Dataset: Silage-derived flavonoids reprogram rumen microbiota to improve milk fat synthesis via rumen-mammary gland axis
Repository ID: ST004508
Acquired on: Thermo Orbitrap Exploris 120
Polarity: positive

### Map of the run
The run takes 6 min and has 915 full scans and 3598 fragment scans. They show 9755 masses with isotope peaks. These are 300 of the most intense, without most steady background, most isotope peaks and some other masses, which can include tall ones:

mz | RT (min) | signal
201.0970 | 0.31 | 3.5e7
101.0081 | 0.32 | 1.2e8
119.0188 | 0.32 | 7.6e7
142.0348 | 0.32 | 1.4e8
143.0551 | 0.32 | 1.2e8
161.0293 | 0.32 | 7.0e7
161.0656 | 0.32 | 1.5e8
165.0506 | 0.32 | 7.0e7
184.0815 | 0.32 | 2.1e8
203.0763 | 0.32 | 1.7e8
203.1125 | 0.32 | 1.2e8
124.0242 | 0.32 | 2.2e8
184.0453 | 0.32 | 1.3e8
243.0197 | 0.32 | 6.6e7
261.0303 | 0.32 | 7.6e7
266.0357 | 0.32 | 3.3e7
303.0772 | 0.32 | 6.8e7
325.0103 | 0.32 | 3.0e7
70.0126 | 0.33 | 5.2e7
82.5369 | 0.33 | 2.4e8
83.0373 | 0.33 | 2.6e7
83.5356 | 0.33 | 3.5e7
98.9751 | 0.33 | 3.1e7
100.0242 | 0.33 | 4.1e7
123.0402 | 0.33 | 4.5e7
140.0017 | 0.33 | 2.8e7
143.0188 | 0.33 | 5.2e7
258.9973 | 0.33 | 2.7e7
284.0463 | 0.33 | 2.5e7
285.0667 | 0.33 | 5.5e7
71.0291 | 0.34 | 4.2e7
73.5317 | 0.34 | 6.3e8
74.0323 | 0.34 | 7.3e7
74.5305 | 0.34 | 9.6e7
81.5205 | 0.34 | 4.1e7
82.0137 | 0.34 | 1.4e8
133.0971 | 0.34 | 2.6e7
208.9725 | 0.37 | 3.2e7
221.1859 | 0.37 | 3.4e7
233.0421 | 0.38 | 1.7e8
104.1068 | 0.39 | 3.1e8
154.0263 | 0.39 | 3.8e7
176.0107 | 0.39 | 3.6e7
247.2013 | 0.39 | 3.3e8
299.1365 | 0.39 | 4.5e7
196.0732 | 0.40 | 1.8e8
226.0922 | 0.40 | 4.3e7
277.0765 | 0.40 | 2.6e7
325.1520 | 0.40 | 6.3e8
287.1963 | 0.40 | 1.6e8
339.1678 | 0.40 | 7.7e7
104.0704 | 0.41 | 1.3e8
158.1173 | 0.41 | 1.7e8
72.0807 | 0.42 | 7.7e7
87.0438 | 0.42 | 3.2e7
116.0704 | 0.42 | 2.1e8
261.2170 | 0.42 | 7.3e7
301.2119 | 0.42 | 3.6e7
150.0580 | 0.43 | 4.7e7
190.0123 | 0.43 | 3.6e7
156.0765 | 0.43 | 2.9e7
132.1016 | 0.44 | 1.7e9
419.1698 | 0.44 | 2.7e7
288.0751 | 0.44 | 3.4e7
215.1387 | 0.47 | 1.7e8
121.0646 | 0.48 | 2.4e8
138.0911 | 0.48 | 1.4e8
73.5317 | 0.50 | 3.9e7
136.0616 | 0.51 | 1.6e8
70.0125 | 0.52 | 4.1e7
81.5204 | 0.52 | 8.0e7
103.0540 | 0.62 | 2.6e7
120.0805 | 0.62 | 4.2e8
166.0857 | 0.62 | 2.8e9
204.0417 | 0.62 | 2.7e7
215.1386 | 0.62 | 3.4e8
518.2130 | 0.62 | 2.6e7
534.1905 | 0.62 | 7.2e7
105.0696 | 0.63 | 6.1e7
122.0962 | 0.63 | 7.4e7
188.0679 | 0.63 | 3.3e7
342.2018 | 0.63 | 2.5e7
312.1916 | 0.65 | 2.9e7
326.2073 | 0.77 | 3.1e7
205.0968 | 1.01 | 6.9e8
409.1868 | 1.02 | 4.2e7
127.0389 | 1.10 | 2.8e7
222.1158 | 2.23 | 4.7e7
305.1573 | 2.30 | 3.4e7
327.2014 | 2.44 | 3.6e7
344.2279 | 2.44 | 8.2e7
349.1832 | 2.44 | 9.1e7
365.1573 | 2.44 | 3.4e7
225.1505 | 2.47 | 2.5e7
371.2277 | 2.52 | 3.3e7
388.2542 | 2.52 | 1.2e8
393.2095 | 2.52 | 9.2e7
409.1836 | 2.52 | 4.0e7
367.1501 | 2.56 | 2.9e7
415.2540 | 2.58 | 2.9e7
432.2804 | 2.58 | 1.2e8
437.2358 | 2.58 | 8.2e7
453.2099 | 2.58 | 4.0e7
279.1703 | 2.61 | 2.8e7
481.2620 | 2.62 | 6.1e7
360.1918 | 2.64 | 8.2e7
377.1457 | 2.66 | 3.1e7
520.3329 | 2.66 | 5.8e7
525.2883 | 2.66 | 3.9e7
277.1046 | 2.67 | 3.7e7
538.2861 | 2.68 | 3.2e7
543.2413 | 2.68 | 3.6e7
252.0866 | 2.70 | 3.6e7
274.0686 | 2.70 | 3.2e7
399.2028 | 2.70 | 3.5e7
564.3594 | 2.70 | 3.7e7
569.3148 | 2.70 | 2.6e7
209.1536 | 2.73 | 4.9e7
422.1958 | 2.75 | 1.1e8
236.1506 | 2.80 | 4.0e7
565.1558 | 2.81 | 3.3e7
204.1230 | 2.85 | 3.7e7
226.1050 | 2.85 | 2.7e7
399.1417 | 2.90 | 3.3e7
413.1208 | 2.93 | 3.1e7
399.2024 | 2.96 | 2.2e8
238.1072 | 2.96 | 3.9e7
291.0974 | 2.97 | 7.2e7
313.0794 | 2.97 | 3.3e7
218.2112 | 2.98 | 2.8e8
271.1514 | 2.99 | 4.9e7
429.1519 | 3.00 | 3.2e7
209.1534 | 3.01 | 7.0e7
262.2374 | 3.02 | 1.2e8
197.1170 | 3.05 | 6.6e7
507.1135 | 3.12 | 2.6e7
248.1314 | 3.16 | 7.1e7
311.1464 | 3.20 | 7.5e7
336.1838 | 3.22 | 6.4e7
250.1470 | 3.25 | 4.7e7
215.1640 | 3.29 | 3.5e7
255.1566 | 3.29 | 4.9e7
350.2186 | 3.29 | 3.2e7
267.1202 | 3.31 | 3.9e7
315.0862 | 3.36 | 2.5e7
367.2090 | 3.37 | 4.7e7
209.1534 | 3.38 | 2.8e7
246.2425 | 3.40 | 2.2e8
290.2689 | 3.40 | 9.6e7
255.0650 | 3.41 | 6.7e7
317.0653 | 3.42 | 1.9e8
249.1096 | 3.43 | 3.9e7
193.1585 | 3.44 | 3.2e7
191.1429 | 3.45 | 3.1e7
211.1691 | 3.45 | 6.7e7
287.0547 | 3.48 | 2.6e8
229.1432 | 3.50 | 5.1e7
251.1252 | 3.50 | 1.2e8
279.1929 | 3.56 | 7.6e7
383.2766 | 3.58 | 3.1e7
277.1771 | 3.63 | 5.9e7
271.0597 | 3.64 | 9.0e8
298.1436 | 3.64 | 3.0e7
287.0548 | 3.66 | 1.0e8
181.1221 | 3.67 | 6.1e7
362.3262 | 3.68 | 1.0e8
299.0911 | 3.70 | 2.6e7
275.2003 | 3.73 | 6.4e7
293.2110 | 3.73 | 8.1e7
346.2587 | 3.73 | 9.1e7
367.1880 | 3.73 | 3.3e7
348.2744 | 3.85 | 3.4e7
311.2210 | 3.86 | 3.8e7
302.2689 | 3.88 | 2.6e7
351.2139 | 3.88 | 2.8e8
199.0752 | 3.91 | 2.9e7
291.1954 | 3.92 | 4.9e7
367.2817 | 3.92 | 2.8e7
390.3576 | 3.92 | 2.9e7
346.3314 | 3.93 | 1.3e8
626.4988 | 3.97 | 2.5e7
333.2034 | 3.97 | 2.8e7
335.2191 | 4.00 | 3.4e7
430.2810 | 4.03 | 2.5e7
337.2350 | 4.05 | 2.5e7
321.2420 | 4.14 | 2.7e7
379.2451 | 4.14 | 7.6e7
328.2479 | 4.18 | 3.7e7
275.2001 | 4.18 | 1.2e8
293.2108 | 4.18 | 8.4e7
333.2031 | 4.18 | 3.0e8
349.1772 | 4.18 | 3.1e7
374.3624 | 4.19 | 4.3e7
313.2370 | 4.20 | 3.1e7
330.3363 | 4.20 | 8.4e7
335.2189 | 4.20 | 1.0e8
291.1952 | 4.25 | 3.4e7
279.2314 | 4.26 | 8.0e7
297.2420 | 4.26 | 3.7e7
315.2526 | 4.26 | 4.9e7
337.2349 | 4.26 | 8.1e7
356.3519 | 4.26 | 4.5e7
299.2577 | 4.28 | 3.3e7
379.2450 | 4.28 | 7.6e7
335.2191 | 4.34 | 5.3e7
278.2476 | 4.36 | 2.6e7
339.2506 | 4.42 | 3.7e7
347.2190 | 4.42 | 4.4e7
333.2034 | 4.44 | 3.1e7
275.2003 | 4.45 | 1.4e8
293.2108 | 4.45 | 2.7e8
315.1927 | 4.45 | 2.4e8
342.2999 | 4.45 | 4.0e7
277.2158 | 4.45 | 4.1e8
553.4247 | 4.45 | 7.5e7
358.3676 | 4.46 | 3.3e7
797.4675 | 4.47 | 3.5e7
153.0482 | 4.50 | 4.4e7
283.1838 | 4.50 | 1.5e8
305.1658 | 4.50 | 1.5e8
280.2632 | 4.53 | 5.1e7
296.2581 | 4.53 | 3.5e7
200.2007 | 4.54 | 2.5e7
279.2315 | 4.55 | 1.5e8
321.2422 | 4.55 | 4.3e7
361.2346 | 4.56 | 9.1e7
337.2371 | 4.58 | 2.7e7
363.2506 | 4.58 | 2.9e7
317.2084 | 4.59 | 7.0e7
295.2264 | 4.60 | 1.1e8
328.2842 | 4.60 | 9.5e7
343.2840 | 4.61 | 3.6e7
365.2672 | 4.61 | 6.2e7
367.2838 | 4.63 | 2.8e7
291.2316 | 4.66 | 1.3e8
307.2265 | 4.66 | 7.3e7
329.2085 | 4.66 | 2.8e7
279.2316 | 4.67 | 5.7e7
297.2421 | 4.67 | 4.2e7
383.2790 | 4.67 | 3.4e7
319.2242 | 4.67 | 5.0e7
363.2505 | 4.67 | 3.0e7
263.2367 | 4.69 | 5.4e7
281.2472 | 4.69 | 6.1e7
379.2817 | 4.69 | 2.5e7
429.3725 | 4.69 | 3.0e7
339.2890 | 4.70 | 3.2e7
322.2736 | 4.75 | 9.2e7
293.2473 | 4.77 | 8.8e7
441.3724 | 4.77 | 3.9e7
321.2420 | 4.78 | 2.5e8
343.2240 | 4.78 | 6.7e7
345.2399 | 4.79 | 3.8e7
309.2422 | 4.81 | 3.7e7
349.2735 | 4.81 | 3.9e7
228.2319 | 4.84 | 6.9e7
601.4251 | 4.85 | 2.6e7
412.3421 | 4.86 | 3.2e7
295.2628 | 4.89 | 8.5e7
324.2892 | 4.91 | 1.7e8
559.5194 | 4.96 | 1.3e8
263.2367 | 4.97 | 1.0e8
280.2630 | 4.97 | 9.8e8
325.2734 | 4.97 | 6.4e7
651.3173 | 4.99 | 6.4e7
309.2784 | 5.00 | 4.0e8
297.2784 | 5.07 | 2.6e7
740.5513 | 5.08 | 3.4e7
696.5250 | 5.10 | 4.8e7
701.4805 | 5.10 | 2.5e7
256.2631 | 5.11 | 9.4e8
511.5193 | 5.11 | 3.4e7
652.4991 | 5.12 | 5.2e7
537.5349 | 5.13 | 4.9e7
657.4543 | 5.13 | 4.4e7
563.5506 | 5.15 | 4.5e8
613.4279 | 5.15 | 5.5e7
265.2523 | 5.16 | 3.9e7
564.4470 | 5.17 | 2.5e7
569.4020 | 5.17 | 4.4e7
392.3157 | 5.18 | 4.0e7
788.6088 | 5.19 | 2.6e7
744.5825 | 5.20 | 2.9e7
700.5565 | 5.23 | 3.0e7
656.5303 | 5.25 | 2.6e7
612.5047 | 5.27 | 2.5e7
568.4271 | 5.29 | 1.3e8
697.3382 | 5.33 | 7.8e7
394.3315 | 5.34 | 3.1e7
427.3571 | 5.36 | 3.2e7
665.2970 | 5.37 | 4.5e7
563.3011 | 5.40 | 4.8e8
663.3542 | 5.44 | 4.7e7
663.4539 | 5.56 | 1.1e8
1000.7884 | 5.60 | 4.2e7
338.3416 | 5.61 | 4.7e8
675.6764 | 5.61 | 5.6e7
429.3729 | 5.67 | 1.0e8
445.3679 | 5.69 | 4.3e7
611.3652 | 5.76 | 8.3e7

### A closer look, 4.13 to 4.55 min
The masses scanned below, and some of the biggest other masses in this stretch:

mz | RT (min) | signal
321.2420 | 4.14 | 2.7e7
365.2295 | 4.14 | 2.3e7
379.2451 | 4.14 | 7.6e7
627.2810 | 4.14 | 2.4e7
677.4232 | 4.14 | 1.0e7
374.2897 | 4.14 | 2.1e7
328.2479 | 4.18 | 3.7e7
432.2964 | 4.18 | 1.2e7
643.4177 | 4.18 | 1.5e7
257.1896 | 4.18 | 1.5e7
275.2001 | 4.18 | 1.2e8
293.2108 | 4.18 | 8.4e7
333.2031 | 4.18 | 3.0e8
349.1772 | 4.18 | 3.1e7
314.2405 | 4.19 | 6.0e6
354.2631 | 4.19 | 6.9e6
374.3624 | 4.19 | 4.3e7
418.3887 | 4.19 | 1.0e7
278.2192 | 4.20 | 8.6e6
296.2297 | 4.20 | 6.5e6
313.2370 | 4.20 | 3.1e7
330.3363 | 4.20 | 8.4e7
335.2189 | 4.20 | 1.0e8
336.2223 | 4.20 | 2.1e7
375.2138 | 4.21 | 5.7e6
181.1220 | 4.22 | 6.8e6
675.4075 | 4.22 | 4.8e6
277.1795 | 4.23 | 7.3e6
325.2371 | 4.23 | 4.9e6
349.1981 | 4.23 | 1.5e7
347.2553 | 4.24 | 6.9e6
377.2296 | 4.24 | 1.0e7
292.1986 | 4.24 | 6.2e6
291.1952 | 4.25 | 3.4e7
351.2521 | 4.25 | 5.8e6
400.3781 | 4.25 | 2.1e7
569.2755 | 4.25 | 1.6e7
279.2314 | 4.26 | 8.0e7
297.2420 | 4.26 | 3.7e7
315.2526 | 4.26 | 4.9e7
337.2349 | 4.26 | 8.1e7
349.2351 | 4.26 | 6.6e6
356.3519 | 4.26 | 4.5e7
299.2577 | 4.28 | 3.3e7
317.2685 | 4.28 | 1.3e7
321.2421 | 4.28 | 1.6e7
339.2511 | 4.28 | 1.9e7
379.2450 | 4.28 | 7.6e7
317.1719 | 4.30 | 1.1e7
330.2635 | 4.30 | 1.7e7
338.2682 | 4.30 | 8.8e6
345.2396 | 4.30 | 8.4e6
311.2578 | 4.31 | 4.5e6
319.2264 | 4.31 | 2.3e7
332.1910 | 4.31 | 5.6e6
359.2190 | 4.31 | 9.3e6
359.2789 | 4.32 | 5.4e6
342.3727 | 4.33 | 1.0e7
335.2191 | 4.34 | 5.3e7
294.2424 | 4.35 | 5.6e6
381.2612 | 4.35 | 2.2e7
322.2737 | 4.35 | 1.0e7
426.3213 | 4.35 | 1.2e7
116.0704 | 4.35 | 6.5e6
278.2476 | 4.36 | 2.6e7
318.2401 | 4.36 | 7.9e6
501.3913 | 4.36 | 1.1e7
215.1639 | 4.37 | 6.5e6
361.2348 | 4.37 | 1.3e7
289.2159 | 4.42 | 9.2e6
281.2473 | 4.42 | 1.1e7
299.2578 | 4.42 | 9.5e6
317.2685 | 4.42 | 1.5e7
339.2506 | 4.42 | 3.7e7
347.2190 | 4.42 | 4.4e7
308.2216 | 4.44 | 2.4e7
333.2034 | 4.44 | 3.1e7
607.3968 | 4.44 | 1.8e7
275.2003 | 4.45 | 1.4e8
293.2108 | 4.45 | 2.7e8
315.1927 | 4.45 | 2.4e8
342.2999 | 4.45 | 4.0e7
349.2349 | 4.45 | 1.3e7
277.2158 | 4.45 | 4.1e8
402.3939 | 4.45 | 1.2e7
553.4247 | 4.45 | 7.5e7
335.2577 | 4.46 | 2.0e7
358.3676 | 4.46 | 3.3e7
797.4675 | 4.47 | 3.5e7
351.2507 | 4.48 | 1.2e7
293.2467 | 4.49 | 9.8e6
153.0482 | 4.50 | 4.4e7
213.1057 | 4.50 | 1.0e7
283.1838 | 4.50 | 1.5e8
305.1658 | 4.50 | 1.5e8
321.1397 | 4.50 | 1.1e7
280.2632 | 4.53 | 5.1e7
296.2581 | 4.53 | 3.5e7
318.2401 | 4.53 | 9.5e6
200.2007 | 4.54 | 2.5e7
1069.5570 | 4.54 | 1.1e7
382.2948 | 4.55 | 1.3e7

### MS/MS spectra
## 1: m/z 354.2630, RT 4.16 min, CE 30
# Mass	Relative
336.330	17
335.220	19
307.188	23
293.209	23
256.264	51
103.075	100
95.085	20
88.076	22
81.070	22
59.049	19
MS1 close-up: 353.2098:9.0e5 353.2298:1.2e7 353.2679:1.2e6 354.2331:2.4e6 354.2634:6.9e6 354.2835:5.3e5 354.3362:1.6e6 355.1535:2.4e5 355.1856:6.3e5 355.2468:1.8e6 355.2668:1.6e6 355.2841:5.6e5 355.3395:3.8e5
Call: The ion is C20H36NO4+.
Fragment ions:
  256.264: C16H34NO+
  103.075: C5H11O2+
  95.085: C7H11+
  81.070: C6H9+
  59.049: C3H7O+

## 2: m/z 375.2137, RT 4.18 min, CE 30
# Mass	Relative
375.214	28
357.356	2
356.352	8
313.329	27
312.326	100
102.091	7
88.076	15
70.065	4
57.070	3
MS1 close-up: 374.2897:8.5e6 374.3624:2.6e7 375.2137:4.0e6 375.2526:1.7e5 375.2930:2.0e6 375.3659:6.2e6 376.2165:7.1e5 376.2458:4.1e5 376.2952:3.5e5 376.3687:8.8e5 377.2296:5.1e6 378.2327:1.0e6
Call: Ion formula probably C20H32NaO5+. This scan alone may not settle the call. The spectrum may be mixed.

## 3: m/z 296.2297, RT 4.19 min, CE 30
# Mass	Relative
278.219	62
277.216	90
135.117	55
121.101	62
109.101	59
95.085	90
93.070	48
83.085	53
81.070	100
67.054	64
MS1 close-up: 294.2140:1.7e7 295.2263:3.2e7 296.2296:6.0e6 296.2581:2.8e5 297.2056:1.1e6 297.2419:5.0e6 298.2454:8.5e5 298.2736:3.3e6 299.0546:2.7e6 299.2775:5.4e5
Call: The ion is C18H31O3+. The selected precursor is its M+1 isotope peak.

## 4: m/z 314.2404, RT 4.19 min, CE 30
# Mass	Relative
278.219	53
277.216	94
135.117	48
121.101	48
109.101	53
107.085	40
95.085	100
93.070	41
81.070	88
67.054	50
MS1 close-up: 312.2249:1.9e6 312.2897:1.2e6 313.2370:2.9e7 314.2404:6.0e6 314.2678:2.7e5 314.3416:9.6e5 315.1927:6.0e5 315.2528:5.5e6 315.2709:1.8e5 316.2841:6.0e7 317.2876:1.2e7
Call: C18H33O4+; most likely C18H32O4 as [M+H]+. No structure assigned. The selected precursor is its M+1 isotope peak.

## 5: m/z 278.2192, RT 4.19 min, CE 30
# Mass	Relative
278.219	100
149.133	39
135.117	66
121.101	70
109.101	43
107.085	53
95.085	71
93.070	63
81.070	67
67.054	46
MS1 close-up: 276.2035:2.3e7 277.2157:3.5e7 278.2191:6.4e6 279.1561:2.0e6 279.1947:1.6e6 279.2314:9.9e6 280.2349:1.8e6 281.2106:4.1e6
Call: The ion is C18H29O2+. Class: Fatty Acyls. The selected precursor is its M+1 isotope peak.

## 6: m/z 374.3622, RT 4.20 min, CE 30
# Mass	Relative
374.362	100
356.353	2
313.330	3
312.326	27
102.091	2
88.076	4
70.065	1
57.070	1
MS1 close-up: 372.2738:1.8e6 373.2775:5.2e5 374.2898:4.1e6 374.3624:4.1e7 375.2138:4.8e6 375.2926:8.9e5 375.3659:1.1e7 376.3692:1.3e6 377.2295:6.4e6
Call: [M+H]+ of C22H47NO3; a weak lead is 2-[hexadecyl-[2-(2-hydroxyethoxy)ethyl]amino]ethanol, CCCCCCCCCCCCCCCCN(CCO)CCOCCO or something close to it.
Fragment ions:
  374.362: C22H48NO3+ (precursor)
  356.353: C22H46NO2+
  312.326: C20H42NO+
  102.091: C5H12NO+
  88.076: C4H10NO+

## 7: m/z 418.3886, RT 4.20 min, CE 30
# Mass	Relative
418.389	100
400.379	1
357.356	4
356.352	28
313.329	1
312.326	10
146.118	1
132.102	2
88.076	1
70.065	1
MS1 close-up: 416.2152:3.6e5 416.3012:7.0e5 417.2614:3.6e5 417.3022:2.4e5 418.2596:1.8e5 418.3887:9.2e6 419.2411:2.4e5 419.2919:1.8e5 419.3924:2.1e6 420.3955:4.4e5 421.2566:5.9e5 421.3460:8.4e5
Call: The ion is C24H52NO4+.
Fragment ions:
  418.389: C24H52NO4+ (precursor)
  356.352: C22H46NO2+
  312.326: C20H42NO+
  146.118: C7H16NO2+
  132.102: C6H14NO2+
  70.065: C4H8N+

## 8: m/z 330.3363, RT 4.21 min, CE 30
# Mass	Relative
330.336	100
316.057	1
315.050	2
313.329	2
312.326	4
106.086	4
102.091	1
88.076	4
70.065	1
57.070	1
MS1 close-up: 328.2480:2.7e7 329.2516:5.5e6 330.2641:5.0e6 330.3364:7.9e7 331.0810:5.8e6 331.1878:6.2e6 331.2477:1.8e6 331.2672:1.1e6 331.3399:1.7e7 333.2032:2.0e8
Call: The ion is C20H44NO2+.
Fragment ions:
  330.336: C20H44NO2+ (precursor)
  312.326: C20H42NO+
  57.070: C4H9+

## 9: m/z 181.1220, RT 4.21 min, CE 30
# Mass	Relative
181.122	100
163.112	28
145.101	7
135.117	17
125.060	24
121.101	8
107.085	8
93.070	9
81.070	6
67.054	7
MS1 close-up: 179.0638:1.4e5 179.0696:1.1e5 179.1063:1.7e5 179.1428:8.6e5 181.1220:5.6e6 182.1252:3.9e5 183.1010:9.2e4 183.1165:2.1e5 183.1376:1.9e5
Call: The ion is C11H17O2+.
Fragment ions:
  181.122: C11H17O2+ (precursor)
  163.112: C11H15O+
  145.101: C11H13+
  135.117: C10H15+
  125.060: C7H9O2+
  121.101: C9H13+
  107.085: C8H11+
  93.070: C7H9+
  81.070: C6H9+
  67.054: C5H7+

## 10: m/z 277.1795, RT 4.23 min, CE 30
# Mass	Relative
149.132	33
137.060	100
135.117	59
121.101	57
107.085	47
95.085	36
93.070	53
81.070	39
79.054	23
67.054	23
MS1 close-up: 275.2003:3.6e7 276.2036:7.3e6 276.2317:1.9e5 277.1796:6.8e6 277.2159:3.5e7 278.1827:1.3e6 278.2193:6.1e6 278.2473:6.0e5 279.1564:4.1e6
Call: The ion is C17H25O3+.
Fragment ions:
  149.132: C11H17+
  137.060: C8H9O2+
  135.117: C10H15+
  121.101: C9H13+
  107.085: C8H11+
  95.085: C7H11+
  93.070: C7H9+
  81.070: C6H9+
  79.054: C6H7+
  67.054: C5H7+
Chance of each structure for C17H24O3 [M+H]+:
  shogaol, CCCCCC=CC(=O)CCc1ccc(O)c(OC)c1 (0.31)
  not listed (0.69)

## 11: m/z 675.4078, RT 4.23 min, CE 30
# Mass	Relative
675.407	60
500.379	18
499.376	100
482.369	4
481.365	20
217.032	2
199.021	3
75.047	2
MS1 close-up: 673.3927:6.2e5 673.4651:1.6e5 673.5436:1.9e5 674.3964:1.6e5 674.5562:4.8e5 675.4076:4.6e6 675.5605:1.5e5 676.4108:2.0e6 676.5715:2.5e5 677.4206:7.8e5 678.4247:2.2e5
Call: C36H60NaO10+; most likely C36H60O10 as [M+Na]+. No structure assigned.
Fragment ions:
  675.407: C36H60NaO10+ (precursor)
  499.376: C30H52NaO4+
  481.365: C30H50NaO3+

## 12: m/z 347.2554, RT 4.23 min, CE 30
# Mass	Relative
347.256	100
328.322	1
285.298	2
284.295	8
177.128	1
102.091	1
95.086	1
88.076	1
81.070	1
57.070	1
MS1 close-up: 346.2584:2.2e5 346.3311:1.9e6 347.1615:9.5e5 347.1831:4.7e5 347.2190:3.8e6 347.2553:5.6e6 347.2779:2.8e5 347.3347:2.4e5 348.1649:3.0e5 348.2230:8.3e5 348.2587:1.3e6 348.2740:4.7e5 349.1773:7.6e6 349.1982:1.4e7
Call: The ion is C20H36NaO3+. This ion alone may not settle the call. The spectrum may be mixed.

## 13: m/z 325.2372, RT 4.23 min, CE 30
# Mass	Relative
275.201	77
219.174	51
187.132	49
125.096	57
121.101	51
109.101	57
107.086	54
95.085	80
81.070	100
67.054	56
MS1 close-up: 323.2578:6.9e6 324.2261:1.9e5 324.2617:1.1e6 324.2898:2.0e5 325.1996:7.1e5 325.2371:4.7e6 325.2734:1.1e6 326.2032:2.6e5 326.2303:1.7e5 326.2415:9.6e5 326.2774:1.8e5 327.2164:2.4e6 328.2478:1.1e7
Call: The ion is C19H33O4+.
Fragment ions:
  275.201: C18H27O2+
  219.174: C15H23O+
  187.132: C10H19O3+
  125.096: C8H13O+
  121.101: C9H13+
  109.101: C8H13+
  107.086: C8H11+
  95.085: C7H11+
  81.070: C6H9+
  67.054: C5H7+

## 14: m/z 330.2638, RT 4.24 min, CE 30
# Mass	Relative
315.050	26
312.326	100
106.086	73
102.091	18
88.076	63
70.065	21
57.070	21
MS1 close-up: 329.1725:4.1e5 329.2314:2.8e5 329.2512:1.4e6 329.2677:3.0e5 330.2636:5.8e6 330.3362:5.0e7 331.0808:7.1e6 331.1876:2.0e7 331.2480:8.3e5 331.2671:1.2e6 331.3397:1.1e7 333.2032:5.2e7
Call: Ion formula probably C18H36NO4+. This scan alone may not settle the call. The spectrum may be mixed.
Fragment ions:
  57.070: C4H9+

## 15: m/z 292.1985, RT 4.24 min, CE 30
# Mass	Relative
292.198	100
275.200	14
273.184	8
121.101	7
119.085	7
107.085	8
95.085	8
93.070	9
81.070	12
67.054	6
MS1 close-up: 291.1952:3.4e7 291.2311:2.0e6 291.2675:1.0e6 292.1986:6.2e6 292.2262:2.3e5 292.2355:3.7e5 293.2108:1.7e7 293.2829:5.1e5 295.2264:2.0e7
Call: The ion is C18H27O3+. The selected precursor is its M+1 isotope peak.

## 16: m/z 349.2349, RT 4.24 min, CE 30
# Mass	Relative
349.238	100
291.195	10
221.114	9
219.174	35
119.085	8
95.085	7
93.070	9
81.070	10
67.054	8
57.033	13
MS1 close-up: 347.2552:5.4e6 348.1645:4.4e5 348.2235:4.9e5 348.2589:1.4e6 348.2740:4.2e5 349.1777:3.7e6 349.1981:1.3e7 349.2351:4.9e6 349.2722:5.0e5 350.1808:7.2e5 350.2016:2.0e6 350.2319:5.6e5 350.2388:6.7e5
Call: The ion is C19H34NaO4+. This ion alone may not settle the call.
Fragment ions:
  349.238: C19H34NaO4+ (precursor)
  221.114: C11H18NaO3+
  219.174: C15H23O+
  119.085: C9H11+
  95.085: C7H11+
  93.070: C7H9+
  81.070: C6H9+
  67.054: C5H7+
  57.033: C3H5O+

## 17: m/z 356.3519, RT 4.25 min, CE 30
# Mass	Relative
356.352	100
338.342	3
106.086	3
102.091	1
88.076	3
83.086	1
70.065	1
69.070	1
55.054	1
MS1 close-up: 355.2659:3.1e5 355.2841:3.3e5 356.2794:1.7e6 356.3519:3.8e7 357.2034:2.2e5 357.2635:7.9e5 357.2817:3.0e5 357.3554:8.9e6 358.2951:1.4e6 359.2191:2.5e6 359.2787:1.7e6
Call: The ion is C22H46NO2+.
Fragment ions:
  356.352: C22H46NO2+ (precursor)
  338.342: C22H44NO+
  106.086: C4H12NO2+
  102.091: C5H12NO+
  88.076: C4H10NO+
  83.086: C6H11+
  70.065: C4H8N+
  69.070: C5H9+
  55.054: C4H7+

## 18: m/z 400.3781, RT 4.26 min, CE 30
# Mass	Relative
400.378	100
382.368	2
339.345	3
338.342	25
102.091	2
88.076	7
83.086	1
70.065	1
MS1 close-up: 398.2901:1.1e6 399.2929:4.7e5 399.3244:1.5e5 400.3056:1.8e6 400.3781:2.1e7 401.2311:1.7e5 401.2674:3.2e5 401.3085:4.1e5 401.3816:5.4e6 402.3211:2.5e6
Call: C24H50NO3+; most likely C24H49NO3 as [M+H]+. No structure assigned.
Fragment ions:
  400.378: C24H50NO3+ (precursor)
  382.368: C24H48NO2+
  338.342: C22H44NO+
  102.091: C5H12NO+
  88.076: C4H10NO+
Chance of each structure for C24H49NO3 [M+H]+:
  CCCCCCCCC=CCCCCCCCCN(CCO)CCOCCO (0.46)
  not listed (0.54)

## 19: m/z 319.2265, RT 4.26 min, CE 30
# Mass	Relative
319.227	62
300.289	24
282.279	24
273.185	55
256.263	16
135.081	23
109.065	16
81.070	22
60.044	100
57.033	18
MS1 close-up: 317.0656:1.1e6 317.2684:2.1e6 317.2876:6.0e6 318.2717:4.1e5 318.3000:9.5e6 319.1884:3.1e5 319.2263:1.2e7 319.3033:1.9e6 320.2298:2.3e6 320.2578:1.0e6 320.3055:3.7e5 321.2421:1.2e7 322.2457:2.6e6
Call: Ion formula probably C20H31O3+.
Fragment ions:
  319.227: C20H31O3+ (precursor)
  273.185: C18H25O2+
  135.081: C9H11O+
  109.065: C7H9O+
  81.070: C6H9+
  57.033: C3H5O+

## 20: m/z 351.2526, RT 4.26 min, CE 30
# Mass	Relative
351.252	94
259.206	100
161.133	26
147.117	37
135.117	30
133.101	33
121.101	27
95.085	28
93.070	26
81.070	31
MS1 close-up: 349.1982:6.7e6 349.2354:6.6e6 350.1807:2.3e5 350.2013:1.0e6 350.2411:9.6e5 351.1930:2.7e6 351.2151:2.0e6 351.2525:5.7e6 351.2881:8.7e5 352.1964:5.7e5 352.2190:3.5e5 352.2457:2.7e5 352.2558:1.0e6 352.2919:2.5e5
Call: A weak lead: MG 18:4, C21H34O4, [M+H]+. The spectrum may be mixed.
Fragment ions:
  351.252: C21H35O4+ (precursor)
  259.206: C18H27O+
  161.133: C12H17+
  147.117: C11H15+
  135.117: C10H15+
  133.101: C10H13+
  121.101: C9H13+
  95.085: C7H11+
  93.070: C7H9+
  81.070: C6H9+

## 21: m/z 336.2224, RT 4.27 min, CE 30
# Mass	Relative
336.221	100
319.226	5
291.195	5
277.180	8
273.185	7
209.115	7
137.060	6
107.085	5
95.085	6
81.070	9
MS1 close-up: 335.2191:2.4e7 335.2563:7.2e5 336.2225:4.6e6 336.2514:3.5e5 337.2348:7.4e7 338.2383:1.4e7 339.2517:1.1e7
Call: Small ions: 107.085 C8H11+, 95.085 C7H11+, 81.070 C6H9+.

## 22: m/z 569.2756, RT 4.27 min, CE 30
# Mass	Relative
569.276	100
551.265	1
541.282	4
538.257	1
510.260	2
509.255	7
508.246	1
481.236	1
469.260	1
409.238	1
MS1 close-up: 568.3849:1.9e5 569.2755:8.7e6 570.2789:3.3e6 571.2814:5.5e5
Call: C33H37N4O5+; most likely C33H36N4O5 as [M+H]+. No structure assigned. Class: Tetrapyrroles and derivatives.
Fragment ions:
  569.276: C33H37N4O5+ (precursor)
  551.265: C33H35N4O4+
  541.282: C32H37N4O4+
  538.257: C32H34N4O4+•
  509.255: C31H33N4O3+
  469.260: C29H33N4O2+
Chance of each structure for C33H36N4O5 [M+H]+:
  C=CC1C2=Cc3[nH]c(c(CCC(=O)O)c3C)C=c3[nH]c(c(C)c3CCC(=O)O)=Cc3[nH]c(c(=CO)c3C)=CC(=C1C)N2 (0.36)
  C=Cc1c2[nH]c(c1C)C=c1[nH]c(c(CCC(=O)O)c1C)=Cc1[nH]c(c(C)c1CCC(=O)O)C=c1[nH]c(c(C)c1CO)=C2 (0.09)
  not listed (0.55)

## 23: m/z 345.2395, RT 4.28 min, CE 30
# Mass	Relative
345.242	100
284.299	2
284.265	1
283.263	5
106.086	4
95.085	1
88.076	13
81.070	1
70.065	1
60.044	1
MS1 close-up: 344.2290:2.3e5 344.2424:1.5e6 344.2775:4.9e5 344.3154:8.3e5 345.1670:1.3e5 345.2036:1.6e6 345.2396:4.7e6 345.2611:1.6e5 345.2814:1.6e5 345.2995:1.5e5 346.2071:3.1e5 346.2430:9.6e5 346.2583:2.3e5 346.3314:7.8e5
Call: Small ions: 106.086 C4H12NO2+, 95.085 C7H11+, 88.076 C4H10NO+, 81.070 C6H9+, 70.065 C4H8N+, 60.044 C2H6NO+.

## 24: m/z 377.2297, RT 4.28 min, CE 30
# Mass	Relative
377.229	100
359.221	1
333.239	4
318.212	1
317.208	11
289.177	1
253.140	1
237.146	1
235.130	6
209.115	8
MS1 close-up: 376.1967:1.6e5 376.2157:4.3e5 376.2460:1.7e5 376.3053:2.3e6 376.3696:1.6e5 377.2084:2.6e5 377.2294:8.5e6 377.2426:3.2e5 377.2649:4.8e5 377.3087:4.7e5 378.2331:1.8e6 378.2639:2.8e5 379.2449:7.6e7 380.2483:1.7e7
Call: Ion formula probably C20H34NaO5+.
Fragment ions:
  377.229: C20H34NaO5+ (precursor)
  333.239: C19H34NaO3+
  317.208: C18H30NaO3+
  289.177: C16H26NaO3+
  253.140: C12H22NaO4+
  237.146: C12H22NaO3+
  235.130: C12H20NaO3+
  209.115: C10H18NaO3+

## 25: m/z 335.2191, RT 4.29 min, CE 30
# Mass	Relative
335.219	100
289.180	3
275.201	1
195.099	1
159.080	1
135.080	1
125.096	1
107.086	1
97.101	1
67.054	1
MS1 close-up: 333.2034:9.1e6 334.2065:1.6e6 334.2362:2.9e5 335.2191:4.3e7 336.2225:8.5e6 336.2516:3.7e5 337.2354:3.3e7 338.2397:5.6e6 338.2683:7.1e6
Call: C18H32NaO4+; most likely C18H32O4 as [M+Na]+. No structure assigned. This ion alone may not settle the call.
Fragment ions:
  335.219: C18H32NaO4+ (precursor)
  275.201: C18H27O2+
  195.099: C9H16NaO3+
  159.080: C11H11O+
  135.080: C9H11O+
  125.096: C8H13O+
  107.086: C8H11+
  97.101: C7H13+
  67.054: C5H7+

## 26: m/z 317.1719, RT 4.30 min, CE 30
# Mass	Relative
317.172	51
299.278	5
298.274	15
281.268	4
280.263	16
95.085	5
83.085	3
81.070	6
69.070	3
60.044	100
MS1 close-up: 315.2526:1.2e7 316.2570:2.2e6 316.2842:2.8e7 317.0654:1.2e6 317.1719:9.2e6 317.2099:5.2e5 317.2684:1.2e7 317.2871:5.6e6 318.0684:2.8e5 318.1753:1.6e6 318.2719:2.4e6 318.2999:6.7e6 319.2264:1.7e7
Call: The ion is C17H26NaO4+. This ion alone may not settle the call. The spectrum may be mixed.

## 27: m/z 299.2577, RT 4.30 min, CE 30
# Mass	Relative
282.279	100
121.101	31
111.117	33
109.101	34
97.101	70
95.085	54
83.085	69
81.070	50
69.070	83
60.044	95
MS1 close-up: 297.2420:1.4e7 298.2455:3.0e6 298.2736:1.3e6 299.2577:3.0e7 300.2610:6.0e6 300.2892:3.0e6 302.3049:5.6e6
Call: The ion is C18H35O3+.
Fragment ions:
  121.101: C9H13+
  111.117: C8H15+
  109.101: C8H13+
  97.101: C7H13+
  95.085: C7H11+
  83.085: C6H11+
  81.070: C6H9+
  69.070: C5H9+

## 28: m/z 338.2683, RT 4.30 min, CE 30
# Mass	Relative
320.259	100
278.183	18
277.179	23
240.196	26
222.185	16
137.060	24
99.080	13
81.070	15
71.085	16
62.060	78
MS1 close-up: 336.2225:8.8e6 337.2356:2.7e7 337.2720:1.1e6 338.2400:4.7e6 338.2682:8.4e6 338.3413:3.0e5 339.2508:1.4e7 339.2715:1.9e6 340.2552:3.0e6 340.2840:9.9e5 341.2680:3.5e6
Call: Likely the lipid NAE 18:3;O (C20H35NO3, [M+H]+).
Fragment ions:
  320.259: C20H34NO2+
  240.196: C14H26NO2+
  222.185: C14H24NO+
  137.060: C8H9O2+
  99.080: C6H11O+
  81.070: C6H9+
  71.085: C5H11+
  62.060: C2H8NO+

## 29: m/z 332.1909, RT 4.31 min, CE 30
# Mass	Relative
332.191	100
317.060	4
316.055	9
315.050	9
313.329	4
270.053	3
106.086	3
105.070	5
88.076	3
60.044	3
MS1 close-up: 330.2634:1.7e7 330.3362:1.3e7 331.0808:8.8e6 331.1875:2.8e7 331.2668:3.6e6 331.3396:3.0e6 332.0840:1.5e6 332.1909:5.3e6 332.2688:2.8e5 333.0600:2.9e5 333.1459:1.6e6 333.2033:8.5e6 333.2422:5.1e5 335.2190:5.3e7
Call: Ion formula probably C18H28NaO4+. The selected precursor is its M+1 isotope peak.

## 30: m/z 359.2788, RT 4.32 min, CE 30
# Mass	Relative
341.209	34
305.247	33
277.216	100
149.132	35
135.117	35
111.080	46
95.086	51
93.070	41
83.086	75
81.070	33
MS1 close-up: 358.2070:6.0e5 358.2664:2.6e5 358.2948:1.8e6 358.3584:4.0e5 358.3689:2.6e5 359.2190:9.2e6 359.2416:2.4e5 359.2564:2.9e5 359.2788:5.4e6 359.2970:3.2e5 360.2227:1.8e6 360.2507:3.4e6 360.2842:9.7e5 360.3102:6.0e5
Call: C20H39O5+; most likely C20H38O5 as [M+H]+. No structure assigned.
Fragment ions:
  305.247: C20H33O2+
  277.216: C18H29O2+
  149.132: C11H17+
  135.117: C10H15+
  111.080: C7H11O+
  95.086: C7H11+
  93.070: C7H9+
  83.086: C6H11+
  81.070: C6H9+

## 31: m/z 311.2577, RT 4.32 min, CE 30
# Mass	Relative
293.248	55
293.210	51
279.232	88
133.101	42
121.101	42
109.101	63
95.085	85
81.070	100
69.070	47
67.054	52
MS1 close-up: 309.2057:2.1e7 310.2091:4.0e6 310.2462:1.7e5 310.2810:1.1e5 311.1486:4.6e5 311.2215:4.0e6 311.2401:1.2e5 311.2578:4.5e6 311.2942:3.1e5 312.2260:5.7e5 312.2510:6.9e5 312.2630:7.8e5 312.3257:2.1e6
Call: The ion is C19H35O3+.
Fragment ions:
  293.248: C19H33O2+
  279.232: C18H31O2+
  133.101: C10H13+
  121.101: C9H13+
  109.101: C8H13+
  95.085: C7H11+
  81.070: C6H9+
  69.070: C5H9+
  67.054: C5H7+

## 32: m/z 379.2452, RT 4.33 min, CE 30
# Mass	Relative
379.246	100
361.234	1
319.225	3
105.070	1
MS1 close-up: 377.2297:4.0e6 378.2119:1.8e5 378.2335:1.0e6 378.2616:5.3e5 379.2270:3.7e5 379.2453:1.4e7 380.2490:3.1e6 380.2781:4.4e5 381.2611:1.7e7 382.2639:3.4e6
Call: The ion is C20H36NaO5+.
Fragment ions:
  379.246: C20H36NaO5+ (precursor)
  361.234: C20H34NaO4+
  319.225: C18H32NaO3+
  105.070: C8H9+

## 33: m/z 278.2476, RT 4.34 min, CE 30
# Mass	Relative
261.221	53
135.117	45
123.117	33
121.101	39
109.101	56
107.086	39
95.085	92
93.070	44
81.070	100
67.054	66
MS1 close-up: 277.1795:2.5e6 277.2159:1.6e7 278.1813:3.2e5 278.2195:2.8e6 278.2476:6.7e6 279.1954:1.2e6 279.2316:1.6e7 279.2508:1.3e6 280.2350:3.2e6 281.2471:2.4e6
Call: The ion is C18H32NO+.
Fragment ions:
  261.221: C18H29O+
  135.117: C10H15+
  123.117: C9H15+
  121.101: C9H13+
  109.101: C8H13+
  107.086: C8H11+
  95.085: C7H11+
  93.070: C7H9+
  81.070: C6H9+
  67.054: C5H7+

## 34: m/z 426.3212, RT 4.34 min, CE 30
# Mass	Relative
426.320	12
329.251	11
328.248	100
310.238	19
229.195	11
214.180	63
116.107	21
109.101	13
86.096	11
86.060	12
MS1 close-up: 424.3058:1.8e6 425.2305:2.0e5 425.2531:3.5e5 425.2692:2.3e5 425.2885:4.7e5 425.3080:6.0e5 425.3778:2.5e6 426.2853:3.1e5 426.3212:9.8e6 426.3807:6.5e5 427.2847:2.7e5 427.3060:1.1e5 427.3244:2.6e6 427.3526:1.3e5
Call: Ion formula probably C24H44NO5+.
Fragment ions:
  426.320: C24H44NO5+ (precursor)
  328.248: C18H34NO4+
  310.238: C18H32NO3+
  229.195: C17H25+
  214.180: C12H24NO2+
  116.107: C6H14NO+
  109.101: C8H13+
  86.096: C5H12N+
  86.060: C4H8NO+

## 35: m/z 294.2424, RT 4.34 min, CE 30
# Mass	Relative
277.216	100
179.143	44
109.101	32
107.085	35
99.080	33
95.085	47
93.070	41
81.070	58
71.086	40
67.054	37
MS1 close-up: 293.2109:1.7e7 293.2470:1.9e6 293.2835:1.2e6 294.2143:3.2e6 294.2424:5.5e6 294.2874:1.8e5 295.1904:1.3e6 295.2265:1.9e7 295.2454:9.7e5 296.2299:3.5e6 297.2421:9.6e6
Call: The ion is C18H32NO2+. May be an in-source fragment.
Fragment ions:
  277.216: C18H29O2+
  179.143: C12H19O+
  109.101: C8H13+
  107.085: C8H11+
  99.080: C6H11O+
  95.085: C7H11+
  93.070: C7H9+
  81.070: C6H9+
  71.086: C5H11+
  67.054: C5H7+

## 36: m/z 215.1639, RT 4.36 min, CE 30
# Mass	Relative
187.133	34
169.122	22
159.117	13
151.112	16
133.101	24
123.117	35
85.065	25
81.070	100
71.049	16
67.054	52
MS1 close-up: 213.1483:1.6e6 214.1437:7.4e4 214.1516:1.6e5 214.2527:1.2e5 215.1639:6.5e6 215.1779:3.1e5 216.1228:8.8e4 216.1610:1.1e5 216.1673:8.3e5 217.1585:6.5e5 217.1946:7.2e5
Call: The ion is C12H23O3+. Class: Fatty Acyls.
Fragment ions:
  187.133: C10H19O3+
  169.122: C10H17O2+
  151.112: C10H15O+
  133.101: C10H13+
  123.117: C9H15+
  85.065: C5H9O+
  81.070: C6H9+
  71.049: C4H7O+
  67.054: C5H7+

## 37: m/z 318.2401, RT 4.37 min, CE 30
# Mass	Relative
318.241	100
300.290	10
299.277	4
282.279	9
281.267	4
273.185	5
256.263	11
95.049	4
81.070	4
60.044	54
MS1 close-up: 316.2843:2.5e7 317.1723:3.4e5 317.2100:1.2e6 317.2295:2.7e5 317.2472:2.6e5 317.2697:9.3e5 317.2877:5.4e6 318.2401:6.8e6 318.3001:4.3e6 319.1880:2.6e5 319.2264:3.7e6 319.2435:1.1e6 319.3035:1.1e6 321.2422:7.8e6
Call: The ion is C18H33NNaO2+. This ion alone may not settle the call.
Fragment ions:
  318.241: C18H33NNaO2+ (precursor)
  95.049: C6H7O+
  81.070: C6H9+
  60.044: C2H6NO+

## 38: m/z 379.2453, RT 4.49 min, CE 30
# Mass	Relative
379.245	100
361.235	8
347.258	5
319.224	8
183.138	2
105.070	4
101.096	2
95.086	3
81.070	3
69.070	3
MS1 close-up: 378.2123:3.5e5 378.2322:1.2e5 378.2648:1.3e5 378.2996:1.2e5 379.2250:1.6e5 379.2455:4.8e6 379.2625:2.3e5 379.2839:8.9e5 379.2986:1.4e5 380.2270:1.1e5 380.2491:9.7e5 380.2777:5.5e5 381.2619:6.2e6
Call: The ion is C20H36NaO5+. This ion alone may not settle the call.
Fragment ions:
  379.245: C20H36NaO5+ (precursor)
  361.235: C20H34NaO4+
  319.224: C18H32NaO3+
  183.138: C11H19O2+
  105.070: C8H9+
  101.096: C6H13O+
  95.086: C7H11+
  81.070: C6H9+
  69.070: C5H9+

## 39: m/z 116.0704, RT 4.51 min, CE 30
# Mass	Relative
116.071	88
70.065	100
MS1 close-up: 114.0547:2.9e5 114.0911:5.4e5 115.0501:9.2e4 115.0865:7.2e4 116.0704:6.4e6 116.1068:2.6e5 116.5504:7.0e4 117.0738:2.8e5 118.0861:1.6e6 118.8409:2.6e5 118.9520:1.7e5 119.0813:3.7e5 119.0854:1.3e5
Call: C5H9NO2, seen as [M+H]+; assigned to Proline, O=C(O)C1CCCN1.
Fragment ions:
  116.071: C5H10NO2+ (precursor)
  70.065: C4H8N+ pyrrolinium (proline/pyrrolidine immonium)
Chance of each structure for C5H9NO2 [M+H]+:
  Proline, O=C(O)C1CCCN1 (0.92)
  not listed (0.08)

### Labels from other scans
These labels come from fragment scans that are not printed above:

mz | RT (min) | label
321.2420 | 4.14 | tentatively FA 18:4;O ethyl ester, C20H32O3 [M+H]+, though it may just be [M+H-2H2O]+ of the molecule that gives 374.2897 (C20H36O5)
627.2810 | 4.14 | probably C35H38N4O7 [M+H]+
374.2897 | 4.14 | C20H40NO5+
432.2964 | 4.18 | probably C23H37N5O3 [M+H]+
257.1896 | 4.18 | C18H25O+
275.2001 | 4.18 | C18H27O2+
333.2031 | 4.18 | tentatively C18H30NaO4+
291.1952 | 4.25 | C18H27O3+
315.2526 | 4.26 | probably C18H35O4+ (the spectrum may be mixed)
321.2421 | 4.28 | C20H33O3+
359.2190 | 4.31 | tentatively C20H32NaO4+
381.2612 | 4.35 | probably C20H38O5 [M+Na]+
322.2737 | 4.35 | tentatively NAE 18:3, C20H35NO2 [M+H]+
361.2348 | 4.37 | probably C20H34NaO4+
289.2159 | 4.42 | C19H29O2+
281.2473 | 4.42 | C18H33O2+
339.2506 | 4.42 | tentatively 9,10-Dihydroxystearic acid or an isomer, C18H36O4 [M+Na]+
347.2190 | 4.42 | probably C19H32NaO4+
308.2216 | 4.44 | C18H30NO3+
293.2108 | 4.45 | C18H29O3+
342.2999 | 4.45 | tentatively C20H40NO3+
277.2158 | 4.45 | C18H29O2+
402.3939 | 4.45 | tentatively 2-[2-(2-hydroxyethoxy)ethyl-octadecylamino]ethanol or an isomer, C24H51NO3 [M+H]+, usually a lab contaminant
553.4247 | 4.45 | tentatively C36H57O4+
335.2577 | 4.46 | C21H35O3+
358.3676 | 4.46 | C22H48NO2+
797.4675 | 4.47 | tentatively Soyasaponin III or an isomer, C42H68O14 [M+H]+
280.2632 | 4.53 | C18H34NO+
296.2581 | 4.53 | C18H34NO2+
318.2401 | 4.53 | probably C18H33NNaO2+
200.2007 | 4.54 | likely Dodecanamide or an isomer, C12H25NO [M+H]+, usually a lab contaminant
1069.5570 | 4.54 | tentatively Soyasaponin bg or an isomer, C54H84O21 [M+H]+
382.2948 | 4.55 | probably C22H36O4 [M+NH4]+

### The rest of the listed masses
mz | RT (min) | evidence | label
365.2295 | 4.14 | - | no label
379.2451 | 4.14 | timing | probably [M+Na]+ of the molecule that gives 374.2897 (C20H36O5)
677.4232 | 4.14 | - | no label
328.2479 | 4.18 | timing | probably [M+NH4]+ of the molecule that gives 333.2031 (tentatively C18H30O4)
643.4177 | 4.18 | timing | probably [2M+Na]+ of the molecule that gives 333.2031 (tentatively C18H30O4)
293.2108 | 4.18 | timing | probably [M+H-H2O]+ of the molecule that gives 333.2031 (tentatively C18H30O4)
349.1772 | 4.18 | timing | probably [M+K]+ of the molecule that gives 333.2031 (tentatively C18H30O4)
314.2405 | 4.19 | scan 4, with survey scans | probably an isotope peak of 313.2370
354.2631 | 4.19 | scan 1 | C20H36NO4+
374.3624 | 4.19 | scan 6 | tentatively 2-[hexadecyl-[2-(2-hydroxyethoxy)ethyl]amino]ethanol or an isomer, C22H47NO3 [M+H]+, usually a lab contaminant
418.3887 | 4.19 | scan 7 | C24H52NO4+
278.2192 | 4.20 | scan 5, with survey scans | probably an isotope peak of 277.2158
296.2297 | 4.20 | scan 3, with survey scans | probably an isotope peak of 295.2264
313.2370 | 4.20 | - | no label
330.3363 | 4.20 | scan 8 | C20H44NO2+
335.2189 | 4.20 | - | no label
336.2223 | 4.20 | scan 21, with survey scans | probably an isotope peak of 335.2189
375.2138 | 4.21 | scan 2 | tentatively C20H32NaO5+ (the spectrum may be mixed)
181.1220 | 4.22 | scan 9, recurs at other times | C11H17O2+ (perhaps background, or a peak's tail)
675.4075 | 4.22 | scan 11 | probably C36H60O10 [M+Na]+
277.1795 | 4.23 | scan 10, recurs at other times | C17H25O3+ (perhaps background, or a peak's tail)
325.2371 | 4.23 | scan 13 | C19H33O4+
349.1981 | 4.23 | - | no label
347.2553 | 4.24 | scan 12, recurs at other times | probably C20H36NaO3+ (the spectrum may be mixed) (perhaps background, or a peak's tail)
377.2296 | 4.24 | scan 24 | tentatively C20H34NaO5+
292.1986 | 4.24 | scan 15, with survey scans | probably an isotope peak of 291.1952
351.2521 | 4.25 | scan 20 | tentatively MG 18:4, C21H34O4 [M+H]+ (the spectrum may be mixed)
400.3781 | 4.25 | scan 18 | probably C24H49NO3 [M+H]+
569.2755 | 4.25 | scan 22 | probably C33H36N4O5 [M+H]+
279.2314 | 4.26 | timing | probably [M+H-2H2O]+ of the molecule that gives 315.2526 (C18H34O4)
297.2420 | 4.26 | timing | probably [M+H-H2O]+ of the molecule that gives 315.2526 (C18H34O4)
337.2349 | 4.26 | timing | probably [M+Na]+ of the molecule that gives 315.2526 (C18H34O4)
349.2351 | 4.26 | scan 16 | probably C19H34NaO4+
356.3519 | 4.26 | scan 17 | C22H46NO2+
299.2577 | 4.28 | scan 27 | C18H35O3+
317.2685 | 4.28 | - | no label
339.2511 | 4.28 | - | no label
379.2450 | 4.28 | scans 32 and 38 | C20H36NaO5+
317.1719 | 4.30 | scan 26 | probably C17H26NaO4+ (the spectrum may be mixed)
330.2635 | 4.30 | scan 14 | tentatively C18H36NO4+ (the spectrum may be mixed)
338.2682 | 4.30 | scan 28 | likely NAE 18:3;O, C20H35NO3 [M+H]+
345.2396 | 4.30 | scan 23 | no label
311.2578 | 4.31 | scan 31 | C19H35O3+
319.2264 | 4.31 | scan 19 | tentatively C20H31O3+
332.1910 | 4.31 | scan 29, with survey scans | probably an isotope peak of 331.1876
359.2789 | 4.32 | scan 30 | probably C20H38O5 [M+H]+
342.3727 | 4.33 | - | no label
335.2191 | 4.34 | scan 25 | probably C18H32O4 [M+Na]+
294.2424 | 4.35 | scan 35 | C18H32NO2+
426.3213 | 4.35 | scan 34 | tentatively C24H44NO5+
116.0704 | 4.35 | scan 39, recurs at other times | Proline, C5H9NO2 [M+H]+ (perhaps background, or a peak's tail)
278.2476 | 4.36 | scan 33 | C18H32NO+
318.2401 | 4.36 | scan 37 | probably C18H33NNaO2+
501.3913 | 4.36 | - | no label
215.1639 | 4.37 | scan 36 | C12H23O3+
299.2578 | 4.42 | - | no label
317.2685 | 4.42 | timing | probably [M+H]+ of the molecule that gives 339.2506 (tentatively 9,10-Dihydroxystearic acid or an isomer)
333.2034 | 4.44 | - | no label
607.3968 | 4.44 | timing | probably [2M+Na]+ of the molecule that gives 293.2108 (C18H28O3)
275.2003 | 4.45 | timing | probably [M+H-H2O]+ of the molecule that gives 293.2108 (C18H28O3)
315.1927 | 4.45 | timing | probably [M+Na]+ of the molecule that gives 293.2108 (C18H28O3)
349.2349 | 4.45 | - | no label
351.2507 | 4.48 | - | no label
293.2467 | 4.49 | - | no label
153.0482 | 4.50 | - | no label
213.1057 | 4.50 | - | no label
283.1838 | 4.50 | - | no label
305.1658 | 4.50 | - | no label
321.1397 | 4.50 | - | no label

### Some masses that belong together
- At 4.14 min, 2 masses probably come from one molecule, C20H36O5: 374.2897 [M+NH4]+ and 379.2451 [M+Na]+.
- At 4.18 min, 5 masses probably come from one molecule, C18H30O4: 333.2031 [M+Na]+, 328.2479 [M+NH4]+, 349.1772 [M+K]+, 293.2108 [M+H-H2O]+ and 643.4177 [2M+Na]+.
- At 4.26 min, 4 masses probably come from one molecule, C18H34O4: 315.2526 [M+H]+, 337.2349 [M+Na]+, 297.2420 [M+H-H2O]+ and 279.2314 [M+H-2H2O]+.
- At 4.42 min, 2 masses probably come from one molecule, tentatively 9,10-Dihydroxystearic acid or an isomer (C18H36O4): 339.2506 [M+Na]+ and 317.2685 [M+H]+.
- At 4.45 min, 4 masses probably come from one molecule, C18H28O3: 293.2108 [M+H]+, 315.1927 [M+Na]+, 275.2003 [M+H-H2O]+ and 607.3968 [2M+Na]+.